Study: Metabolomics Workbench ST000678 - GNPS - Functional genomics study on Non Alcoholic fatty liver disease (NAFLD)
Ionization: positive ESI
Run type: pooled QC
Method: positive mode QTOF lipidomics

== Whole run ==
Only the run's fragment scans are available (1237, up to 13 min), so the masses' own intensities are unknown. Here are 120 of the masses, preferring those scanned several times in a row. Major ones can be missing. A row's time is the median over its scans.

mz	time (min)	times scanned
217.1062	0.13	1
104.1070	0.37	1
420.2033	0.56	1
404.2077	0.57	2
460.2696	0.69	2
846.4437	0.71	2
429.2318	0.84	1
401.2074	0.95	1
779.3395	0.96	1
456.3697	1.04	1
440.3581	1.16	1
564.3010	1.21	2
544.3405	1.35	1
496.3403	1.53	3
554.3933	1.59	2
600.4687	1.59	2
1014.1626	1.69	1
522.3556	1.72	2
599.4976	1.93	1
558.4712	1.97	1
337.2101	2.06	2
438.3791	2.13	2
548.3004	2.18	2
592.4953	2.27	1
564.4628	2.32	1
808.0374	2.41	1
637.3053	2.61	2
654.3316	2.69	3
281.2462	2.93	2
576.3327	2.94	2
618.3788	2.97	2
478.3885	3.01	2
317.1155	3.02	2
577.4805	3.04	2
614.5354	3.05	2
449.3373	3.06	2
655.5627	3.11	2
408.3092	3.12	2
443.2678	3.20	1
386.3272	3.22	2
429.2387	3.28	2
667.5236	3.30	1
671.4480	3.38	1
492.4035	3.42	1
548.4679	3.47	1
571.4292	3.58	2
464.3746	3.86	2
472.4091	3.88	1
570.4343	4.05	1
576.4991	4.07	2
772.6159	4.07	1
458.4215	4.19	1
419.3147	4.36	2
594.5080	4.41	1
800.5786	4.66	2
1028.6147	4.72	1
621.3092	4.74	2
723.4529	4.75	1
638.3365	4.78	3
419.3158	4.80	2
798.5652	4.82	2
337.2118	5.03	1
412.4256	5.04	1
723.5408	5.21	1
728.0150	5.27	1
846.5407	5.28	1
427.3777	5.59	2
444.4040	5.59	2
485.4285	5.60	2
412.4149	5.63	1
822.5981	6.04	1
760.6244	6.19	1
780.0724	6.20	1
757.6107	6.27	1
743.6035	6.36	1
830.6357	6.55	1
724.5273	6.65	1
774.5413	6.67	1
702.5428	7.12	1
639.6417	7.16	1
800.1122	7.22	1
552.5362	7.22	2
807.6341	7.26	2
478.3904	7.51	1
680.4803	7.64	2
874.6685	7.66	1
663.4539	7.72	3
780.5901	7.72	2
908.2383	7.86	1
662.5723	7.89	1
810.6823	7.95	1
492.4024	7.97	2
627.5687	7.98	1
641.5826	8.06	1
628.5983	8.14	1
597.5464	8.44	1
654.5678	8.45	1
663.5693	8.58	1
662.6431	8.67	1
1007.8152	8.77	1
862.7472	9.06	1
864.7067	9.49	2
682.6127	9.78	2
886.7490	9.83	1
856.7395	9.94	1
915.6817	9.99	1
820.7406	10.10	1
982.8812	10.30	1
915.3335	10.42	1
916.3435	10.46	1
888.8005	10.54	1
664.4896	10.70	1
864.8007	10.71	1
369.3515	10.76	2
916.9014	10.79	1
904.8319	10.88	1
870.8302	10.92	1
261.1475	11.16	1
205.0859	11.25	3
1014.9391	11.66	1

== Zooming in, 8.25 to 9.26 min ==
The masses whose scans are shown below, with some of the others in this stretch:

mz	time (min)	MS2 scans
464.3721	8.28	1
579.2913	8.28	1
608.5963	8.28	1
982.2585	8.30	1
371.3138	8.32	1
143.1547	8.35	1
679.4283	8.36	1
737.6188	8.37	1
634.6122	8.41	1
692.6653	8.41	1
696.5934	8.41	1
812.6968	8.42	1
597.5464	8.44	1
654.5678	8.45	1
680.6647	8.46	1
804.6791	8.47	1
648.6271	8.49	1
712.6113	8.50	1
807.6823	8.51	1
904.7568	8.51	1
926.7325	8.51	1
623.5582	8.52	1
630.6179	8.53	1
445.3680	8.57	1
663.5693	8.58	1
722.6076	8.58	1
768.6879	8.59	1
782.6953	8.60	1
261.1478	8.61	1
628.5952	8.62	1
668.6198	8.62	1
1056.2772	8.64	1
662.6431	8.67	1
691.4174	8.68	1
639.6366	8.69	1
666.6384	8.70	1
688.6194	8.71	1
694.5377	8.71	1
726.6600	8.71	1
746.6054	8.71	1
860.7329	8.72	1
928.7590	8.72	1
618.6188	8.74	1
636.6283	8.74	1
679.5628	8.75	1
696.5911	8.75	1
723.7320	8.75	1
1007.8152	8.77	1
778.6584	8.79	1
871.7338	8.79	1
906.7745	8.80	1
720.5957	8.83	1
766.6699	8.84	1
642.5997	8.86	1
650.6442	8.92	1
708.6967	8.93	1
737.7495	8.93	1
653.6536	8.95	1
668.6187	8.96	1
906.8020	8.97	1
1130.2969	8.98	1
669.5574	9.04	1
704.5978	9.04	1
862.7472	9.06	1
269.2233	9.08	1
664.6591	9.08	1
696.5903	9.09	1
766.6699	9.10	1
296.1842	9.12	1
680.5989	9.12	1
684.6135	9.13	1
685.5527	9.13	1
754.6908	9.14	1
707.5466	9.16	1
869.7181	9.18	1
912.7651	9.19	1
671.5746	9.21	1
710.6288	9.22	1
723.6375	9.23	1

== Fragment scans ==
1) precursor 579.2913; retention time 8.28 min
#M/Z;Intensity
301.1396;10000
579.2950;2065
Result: Tentative composition C32H44NaO8+. A better scan would help confirm this.
Peaks:
- 301.1396 C16H22NaO4+
- 579.2950 C32H44NaO8+ (precursor)

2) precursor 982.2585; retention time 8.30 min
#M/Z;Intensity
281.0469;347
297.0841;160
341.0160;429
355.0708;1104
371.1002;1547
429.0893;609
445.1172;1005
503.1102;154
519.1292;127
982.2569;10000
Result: Reads as siloxane background ion.

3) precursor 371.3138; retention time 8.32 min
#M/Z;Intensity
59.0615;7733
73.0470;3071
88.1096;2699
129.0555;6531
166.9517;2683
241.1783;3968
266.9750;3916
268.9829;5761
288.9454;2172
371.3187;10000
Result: Fragments with one fitting formula: 129.0555 C6H9O3+. No confident formula. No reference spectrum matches.

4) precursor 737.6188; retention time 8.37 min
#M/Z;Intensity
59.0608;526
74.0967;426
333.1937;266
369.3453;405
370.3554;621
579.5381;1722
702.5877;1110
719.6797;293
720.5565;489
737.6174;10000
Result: Fragments with one fitting formula: 74.0967 C4H12N+, 59.0608 C2H7N2+. No confident formula. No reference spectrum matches.

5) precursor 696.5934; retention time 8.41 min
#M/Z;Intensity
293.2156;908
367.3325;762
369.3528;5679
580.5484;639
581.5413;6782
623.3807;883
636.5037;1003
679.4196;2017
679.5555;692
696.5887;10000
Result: Tentative composition C45H78NO4+.
Peaks:
- 293.2156 C21H27N+•
- 369.3528 C27H45+
- 580.5484 C40H70NO+
- 696.5887 C45H78NO4+ (precursor)

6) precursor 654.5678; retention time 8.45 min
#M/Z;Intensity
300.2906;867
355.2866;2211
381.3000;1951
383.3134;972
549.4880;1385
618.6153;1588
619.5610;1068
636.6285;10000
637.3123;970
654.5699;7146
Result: Tentative composition C39H76NO6+.

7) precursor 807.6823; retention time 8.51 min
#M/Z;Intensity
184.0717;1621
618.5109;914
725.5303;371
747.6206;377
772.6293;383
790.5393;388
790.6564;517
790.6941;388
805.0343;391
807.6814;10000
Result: Losses from the precursor: NH3 to 790.6564. No confident formula. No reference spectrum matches.

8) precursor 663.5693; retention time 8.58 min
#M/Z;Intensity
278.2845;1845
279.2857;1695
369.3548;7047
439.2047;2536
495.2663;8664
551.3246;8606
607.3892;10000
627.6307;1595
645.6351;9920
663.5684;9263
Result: Ion formula C45H75O3+; adduct and structure open. A better scan would help confirm this.

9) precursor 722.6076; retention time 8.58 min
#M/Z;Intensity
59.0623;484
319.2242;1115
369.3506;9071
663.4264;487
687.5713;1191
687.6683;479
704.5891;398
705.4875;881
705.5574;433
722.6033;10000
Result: Ion C47H80NO4+, likely [M+NH4]+ of C47H76O4; structure open. A better scan would help confirm this.
Peaks:
- 369.3506 C27H45+
- 687.5713 C47H75O3+ loss of H2O + NH3
- 722.6033 C47H80NO4+ (precursor)

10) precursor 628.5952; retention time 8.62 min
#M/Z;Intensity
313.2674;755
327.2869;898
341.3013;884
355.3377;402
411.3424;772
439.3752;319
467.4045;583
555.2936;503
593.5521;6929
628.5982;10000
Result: Tentative composition C40H79NNaO2+. Another ion of the same compound would help confirm this.

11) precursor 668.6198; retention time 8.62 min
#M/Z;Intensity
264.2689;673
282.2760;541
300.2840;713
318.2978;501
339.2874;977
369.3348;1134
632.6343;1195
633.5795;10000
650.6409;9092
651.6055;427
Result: Ion C41H82NO5+, likely [M+NH4]+ of C41H78O5; structure open. Likely class: Glycerolipids. A better scan would help confirm this.
Peaks:
- 264.2689 C18H34N+
- 339.2874 C21H39O3+
- 369.3348 C23H45O3+
- 633.5795 C41H77O4+ loss of H2O + NH3

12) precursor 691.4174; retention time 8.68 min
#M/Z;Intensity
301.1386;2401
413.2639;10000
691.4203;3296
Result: Tentative composition C40H60NaO8+.
Peaks:
- 413.2639 C24H38NaO4+
- 691.4203 C40H60NaO8+ (precursor)

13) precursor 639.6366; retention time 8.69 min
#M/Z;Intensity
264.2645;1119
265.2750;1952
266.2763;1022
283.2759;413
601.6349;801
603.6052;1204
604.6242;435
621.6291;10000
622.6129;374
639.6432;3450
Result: Losses from the precursor: H2O to 621.6291. Formula candidates: C40H83N2O3+ 0.80. If right, neutral C40H82N2O3, [M+H]+. Assuming C40H83N2O3+: fragment formulas: 621.6291 C40H81N2O2+, 283.2759 C17H35N2O+. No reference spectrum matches.

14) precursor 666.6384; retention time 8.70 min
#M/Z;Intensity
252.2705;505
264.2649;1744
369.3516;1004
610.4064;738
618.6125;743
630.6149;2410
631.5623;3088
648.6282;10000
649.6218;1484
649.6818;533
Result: Losses from the precursor: H2O to 648.6282, 2 H2O to 630.6149. No confident formula. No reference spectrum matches.

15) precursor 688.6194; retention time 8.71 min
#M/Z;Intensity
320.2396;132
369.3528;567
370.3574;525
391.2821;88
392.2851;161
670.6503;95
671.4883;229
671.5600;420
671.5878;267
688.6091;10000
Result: Ion formula C42H83NNaO4+; adduct and structure open. Another ion of the same compound would help confirm this.

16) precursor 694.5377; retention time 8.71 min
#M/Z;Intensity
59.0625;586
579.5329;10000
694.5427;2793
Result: Tentative composition C37H77NO8P+. Another ion of the same compound would help confirm this.

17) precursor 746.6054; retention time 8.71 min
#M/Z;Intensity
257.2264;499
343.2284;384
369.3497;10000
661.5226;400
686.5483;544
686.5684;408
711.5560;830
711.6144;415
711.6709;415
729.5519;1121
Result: Likely the lipid CE 22:6;O2 (C49H76O4, [M+NH4]+).
Peaks:
- 257.2264 C19H29+
- 369.3497 C27H45+
- 686.5483 C46H72NO3+ loss of C3H8O

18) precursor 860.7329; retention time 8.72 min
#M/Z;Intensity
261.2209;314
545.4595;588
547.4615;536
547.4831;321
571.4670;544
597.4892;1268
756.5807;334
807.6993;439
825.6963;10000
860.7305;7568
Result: Ion C53H98NO7+, likely [M+NH4]+ of C53H94O7; structure open. Likely class: Glycerolipids.
Peaks:
- 545.4595 C35H61O4+
- 825.6963 C53H93O6+ loss of H2O + NH3
- 860.7305 C53H98NO7+ (precursor)

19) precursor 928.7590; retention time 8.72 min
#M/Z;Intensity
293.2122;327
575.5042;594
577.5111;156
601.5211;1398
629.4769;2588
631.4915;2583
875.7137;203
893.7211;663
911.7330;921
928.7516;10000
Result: Losses from the precursor: NH3 to 911.7330, H2O + NH3 to 893.7211. No confident formula. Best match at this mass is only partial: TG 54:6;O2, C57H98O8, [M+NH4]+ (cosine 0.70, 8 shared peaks).

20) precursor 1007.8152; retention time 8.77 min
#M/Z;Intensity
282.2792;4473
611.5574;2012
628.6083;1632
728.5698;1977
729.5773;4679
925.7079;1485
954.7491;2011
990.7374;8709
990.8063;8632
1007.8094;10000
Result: Tentative composition C59H112N2O8P+.
Peaks:
- 282.2792 C18H36NO+
- 611.5574 C38H75O5+
- 990.8063 C59H111N2O7P+•
- 1007.8094 C59H112N2O8P+ (precursor)
Ranked candidates for C59H108NO8P [M+NH4]+:
- CCCCCC=CCC=CCC=CCC=CCC=CCCCCCCCCCCCCCCCCCCC(=O)OCC(O)COP(=O)(O)OCCNC(=O)CCCCCCCCCCCCCCC 8%
- CCC=CCC=CCC=CCC=CCC=CCCCCCCCCCCCCCCCCCCCCCC(=O)OCC(O)COP(=O)(O)OCCNC(=O)CCCCCCCCCCCCCCC 3%
- none of these 89%

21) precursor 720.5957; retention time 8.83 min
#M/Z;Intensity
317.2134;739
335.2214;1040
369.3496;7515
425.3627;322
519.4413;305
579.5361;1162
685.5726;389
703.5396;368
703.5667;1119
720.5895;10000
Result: [M+NH4]+ of C47H74O4; best candidate, uncertain: CCCCCC(O)C=CC1C(=O)C=CC1CC=CCCCC(=O)OC1CCC2(C)C(=CCC3C2CCC2(C)C(C(C)CCCC(C)C)CCC32)C1. Likely class: Steroids and steroid derivatives.
Peaks:
- 335.2214 C20H31O4+
- 369.3496 C27H45+
- 425.3627 C26H49O4+
- 519.4413 C33H59O4+
- 579.5361 C37H71O4+
- 703.5667 C47H75O4+ loss of NH3
- 720.5895 C47H78NO4+ (precursor)
Ranked candidates for C47H74O4 [M+NH4]+:
- CCCCCC(O)C=CC1C(=O)C=CC1CC=CCCCC(=O)OC1CCC2(C)C(=CCC3C2CCC2(C)C(C(C)CCCC(C)C)CCC32)C1 68%
- none of these 32%

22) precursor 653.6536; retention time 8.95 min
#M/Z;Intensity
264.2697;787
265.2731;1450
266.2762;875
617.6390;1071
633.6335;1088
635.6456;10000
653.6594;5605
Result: Losses from the precursor: H2O to 635.6456. Formula candidates: C41H85N2O3+ 0.94. If right, neutral C41H84N2O3, [M+H]+. Assuming C41H85N2O3+: fragments: 635.6456 C41H83N2O2+, 264.2697 C18H34N+. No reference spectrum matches.

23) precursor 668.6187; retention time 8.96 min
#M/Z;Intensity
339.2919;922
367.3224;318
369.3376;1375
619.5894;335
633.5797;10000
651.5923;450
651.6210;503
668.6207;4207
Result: Ion C41H82NO5+, likely [M+NH4]+ of C41H78O5; structure open.
Peaks:
- 369.3376 C23H45O3+
- 633.5797 C41H77O4+ loss of H2O + NH3
- 651.5923 C41H79O5+ loss of NH3
- 668.6207 C41H82NO5+ (precursor)

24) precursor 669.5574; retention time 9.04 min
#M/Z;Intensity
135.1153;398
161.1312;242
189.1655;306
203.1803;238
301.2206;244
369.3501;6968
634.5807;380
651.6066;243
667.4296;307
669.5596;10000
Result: Tentatively the lipid CE 18:3 (C45H74O2, [M+Na]+). The call may need more than this one scan.

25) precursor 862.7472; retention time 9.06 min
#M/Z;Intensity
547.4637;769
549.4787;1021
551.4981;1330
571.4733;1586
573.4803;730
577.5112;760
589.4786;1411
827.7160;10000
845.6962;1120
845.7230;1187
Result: Tentative composition C53H100NO7+.
Peaks:
- 549.4787 C34H63NO4+•
- 827.7160 C53H95O6+ loss of H2O + NH3
- 845.7230 C53H97O7+ loss of NH3

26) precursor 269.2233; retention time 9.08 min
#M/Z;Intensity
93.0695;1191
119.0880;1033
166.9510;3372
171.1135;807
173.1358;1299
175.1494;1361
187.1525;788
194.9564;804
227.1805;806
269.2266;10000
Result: Fragments with one fitting formula: 93.0695 C7H9+. No confident formula. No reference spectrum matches.

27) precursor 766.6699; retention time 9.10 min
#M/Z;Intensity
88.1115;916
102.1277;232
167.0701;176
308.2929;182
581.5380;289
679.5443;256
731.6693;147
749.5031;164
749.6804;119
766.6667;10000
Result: Fragments with one fitting formula: 102.1277 C6H16N+, 88.1115 C5H14N+. No confident formula. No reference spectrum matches.

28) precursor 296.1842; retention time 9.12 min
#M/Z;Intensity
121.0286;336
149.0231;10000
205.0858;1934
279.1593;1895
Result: [M+NH4]+ of C16H22O4; probably Dibutyl phthalate, CCCCOC(=O)c1ccccc1C(=O)OCCCC or a near isomer. Likely class: Benzene and substituted derivatives.
Peaks:
- 149.0231 C8H5O3+
- 279.1593 C16H23O4+ loss of NH3
Ranked candidates for C16H22O4 [M+NH4]+:
- Dibutyl phthalate, CCCCOC(=O)c1ccccc1C(=O)OCCCC 45%
- Diisobutyl phthalate, CC(C)COC(=O)c1ccccc1C(=O)OCC(C)C 3%
- none of these 52%

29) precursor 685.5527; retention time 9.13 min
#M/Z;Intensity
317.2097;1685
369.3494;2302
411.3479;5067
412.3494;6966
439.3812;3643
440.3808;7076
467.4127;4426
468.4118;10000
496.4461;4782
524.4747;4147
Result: Tentative composition C45H74NaO3+. The call may need more than this one scan.

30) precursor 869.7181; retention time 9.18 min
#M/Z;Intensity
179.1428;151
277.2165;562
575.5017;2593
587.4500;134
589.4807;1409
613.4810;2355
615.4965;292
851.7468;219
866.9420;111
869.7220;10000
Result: Tentative composition C55H97O7+.
Peaks:
- 179.1428 C12H19O+
- 277.2165 C18H29O2+
- 575.5017 C37H67O4+
- 589.4807 C37H65O5+
- 613.4810 C39H65O5+
- 615.4965 C39H67O5+
- 869.7220 C55H97O7+ (precursor)

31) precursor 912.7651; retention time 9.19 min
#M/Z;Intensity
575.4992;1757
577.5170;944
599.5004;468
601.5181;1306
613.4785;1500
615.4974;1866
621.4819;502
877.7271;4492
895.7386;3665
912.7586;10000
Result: Tentative composition C57H102NO7+.
Peaks:
- 577.5170 C37H69O4+
- 599.5004 C39H67O4+
- 601.5181 C39H69O4+
- 615.4974 C39H67O5+
- 877.7271 C57H97O6+ loss of H2O + NH3
- 895.7386 C57H99O7+ loss of NH3
- 912.7586 C57H102NO7+ (precursor)

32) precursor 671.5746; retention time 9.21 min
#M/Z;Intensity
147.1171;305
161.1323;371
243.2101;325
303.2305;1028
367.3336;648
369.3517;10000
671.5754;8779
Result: Likely the lipid CE 20:5 (C47H74O2, [M+H]+).
Peaks:
- 303.2305 C20H31O2+
- 367.3336 C27H43+
- 369.3517 C27H45+
- 671.5754 C47H75O2+ (precursor)

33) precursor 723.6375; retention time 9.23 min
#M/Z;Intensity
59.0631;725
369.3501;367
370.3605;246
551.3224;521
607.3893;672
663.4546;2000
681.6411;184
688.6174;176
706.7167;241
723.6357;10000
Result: Tentative composition C47H83N2O3+. Another ion of the same compound would help confirm this.

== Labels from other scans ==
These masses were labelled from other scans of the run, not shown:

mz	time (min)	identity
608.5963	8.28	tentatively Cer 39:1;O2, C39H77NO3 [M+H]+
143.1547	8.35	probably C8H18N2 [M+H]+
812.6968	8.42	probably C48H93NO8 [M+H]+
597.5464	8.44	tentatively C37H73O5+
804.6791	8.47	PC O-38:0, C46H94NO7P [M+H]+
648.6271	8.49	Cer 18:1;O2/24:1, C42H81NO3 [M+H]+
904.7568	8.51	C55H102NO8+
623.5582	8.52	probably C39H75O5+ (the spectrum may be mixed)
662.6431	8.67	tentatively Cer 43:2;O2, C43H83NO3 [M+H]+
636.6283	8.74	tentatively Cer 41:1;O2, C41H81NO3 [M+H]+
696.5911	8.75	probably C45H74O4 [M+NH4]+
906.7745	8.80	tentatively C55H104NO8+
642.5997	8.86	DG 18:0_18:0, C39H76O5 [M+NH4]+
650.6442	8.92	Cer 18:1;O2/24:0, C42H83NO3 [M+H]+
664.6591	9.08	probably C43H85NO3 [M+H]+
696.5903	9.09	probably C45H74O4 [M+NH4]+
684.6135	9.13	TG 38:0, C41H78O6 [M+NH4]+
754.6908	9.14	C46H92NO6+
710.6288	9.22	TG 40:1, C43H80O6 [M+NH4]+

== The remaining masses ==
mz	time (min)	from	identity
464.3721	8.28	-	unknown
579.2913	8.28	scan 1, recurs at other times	tentatively C32H44NaO8+ (perhaps background, or a peak's tail)
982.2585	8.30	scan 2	probably a siloxane background ion
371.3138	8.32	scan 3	unknown
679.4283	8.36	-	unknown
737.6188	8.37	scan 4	unknown
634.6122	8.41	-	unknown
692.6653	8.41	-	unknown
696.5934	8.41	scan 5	tentatively C45H78NO4+
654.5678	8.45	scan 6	tentatively C39H76NO6+
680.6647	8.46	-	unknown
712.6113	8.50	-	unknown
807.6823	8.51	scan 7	unknown
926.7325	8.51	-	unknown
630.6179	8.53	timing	probably [M+H-H2O]+ of the molecule that gives 648.6271 (Cer 18:1;O2/24:1)
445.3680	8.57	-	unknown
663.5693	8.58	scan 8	probably C45H75O3+
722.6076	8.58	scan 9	probably C47H76O4 [M+NH4]+
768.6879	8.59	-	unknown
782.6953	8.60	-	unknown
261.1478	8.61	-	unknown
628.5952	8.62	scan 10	tentatively C40H79NNaO2+
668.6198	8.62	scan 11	probably C41H78O5 [M+NH4]+
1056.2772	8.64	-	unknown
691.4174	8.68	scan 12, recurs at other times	tentatively C40H60NaO8+ (perhaps background, or a peak's tail)
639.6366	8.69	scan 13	unknown
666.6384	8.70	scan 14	unknown
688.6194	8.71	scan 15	probably C42H83NNaO4+
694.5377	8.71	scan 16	tentatively C37H77NO8P+
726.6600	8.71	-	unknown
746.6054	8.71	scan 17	likely CE 22:6;O2, C49H76O4 [M+NH4]+
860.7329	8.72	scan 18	probably C53H94O7 [M+NH4]+
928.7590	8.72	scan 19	unknown
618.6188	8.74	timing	probably [M+H-H2O]+ of the molecule that gives 636.6283 (tentatively Cer 41:1;O2)
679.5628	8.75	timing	probably [M+H]+ of the molecule that gives 696.5911 (C45H74O4)
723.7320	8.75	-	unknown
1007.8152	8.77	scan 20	tentatively C59H112N2O8P+
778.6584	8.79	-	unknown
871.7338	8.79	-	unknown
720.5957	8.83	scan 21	tentatively CCCCCC(O)C=CC1C(=O)C=CC1CC=CCCCC(=O)OC1CCC2(C)C(=CCC3C2CCC2(C)C(C(C)CCCC(C)C)CCC32)C1, C47H74O4 [M+NH4]+
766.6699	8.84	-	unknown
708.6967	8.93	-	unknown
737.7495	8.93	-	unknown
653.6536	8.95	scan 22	unknown
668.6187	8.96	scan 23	probably C41H78O5 [M+NH4]+
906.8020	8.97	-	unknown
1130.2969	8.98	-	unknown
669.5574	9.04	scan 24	tentatively CE 18:3, C45H74O2 [M+Na]+
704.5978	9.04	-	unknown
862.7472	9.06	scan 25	tentatively C53H100NO7+
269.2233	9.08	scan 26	unknown
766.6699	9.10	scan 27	unknown
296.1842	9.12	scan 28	likely Dibutyl phthalate or an isomer, C16H22O4 [M+NH4]+, usually a lab contaminant
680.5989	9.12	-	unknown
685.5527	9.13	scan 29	tentatively C45H74NaO3+
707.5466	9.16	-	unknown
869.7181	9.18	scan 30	tentatively C55H97O7+
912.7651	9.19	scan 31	tentatively C57H102NO7+
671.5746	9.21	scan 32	likely CE 20:5, C47H74O2 [M+H]+
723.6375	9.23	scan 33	tentatively C47H83N2O3+

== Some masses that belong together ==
- At 8.49 min, 2 masses probably come from one molecule, Cer 18:1;O2/24:1 (C42H81NO3): 648.6271 [M+H]+ and 630.6179 [M+H-H2O]+.
- At 8.74 min, 2 masses probably come from one molecule, tentatively Cer 41:1;O2 (C41H81NO3): 636.6283 [M+H]+ and 618.6188 [M+H-H2O]+.
- At 8.75 min, 2 masses probably come from one molecule, C45H74O4: 696.5911 [M+NH4]+ and 679.5628 [M+H]+.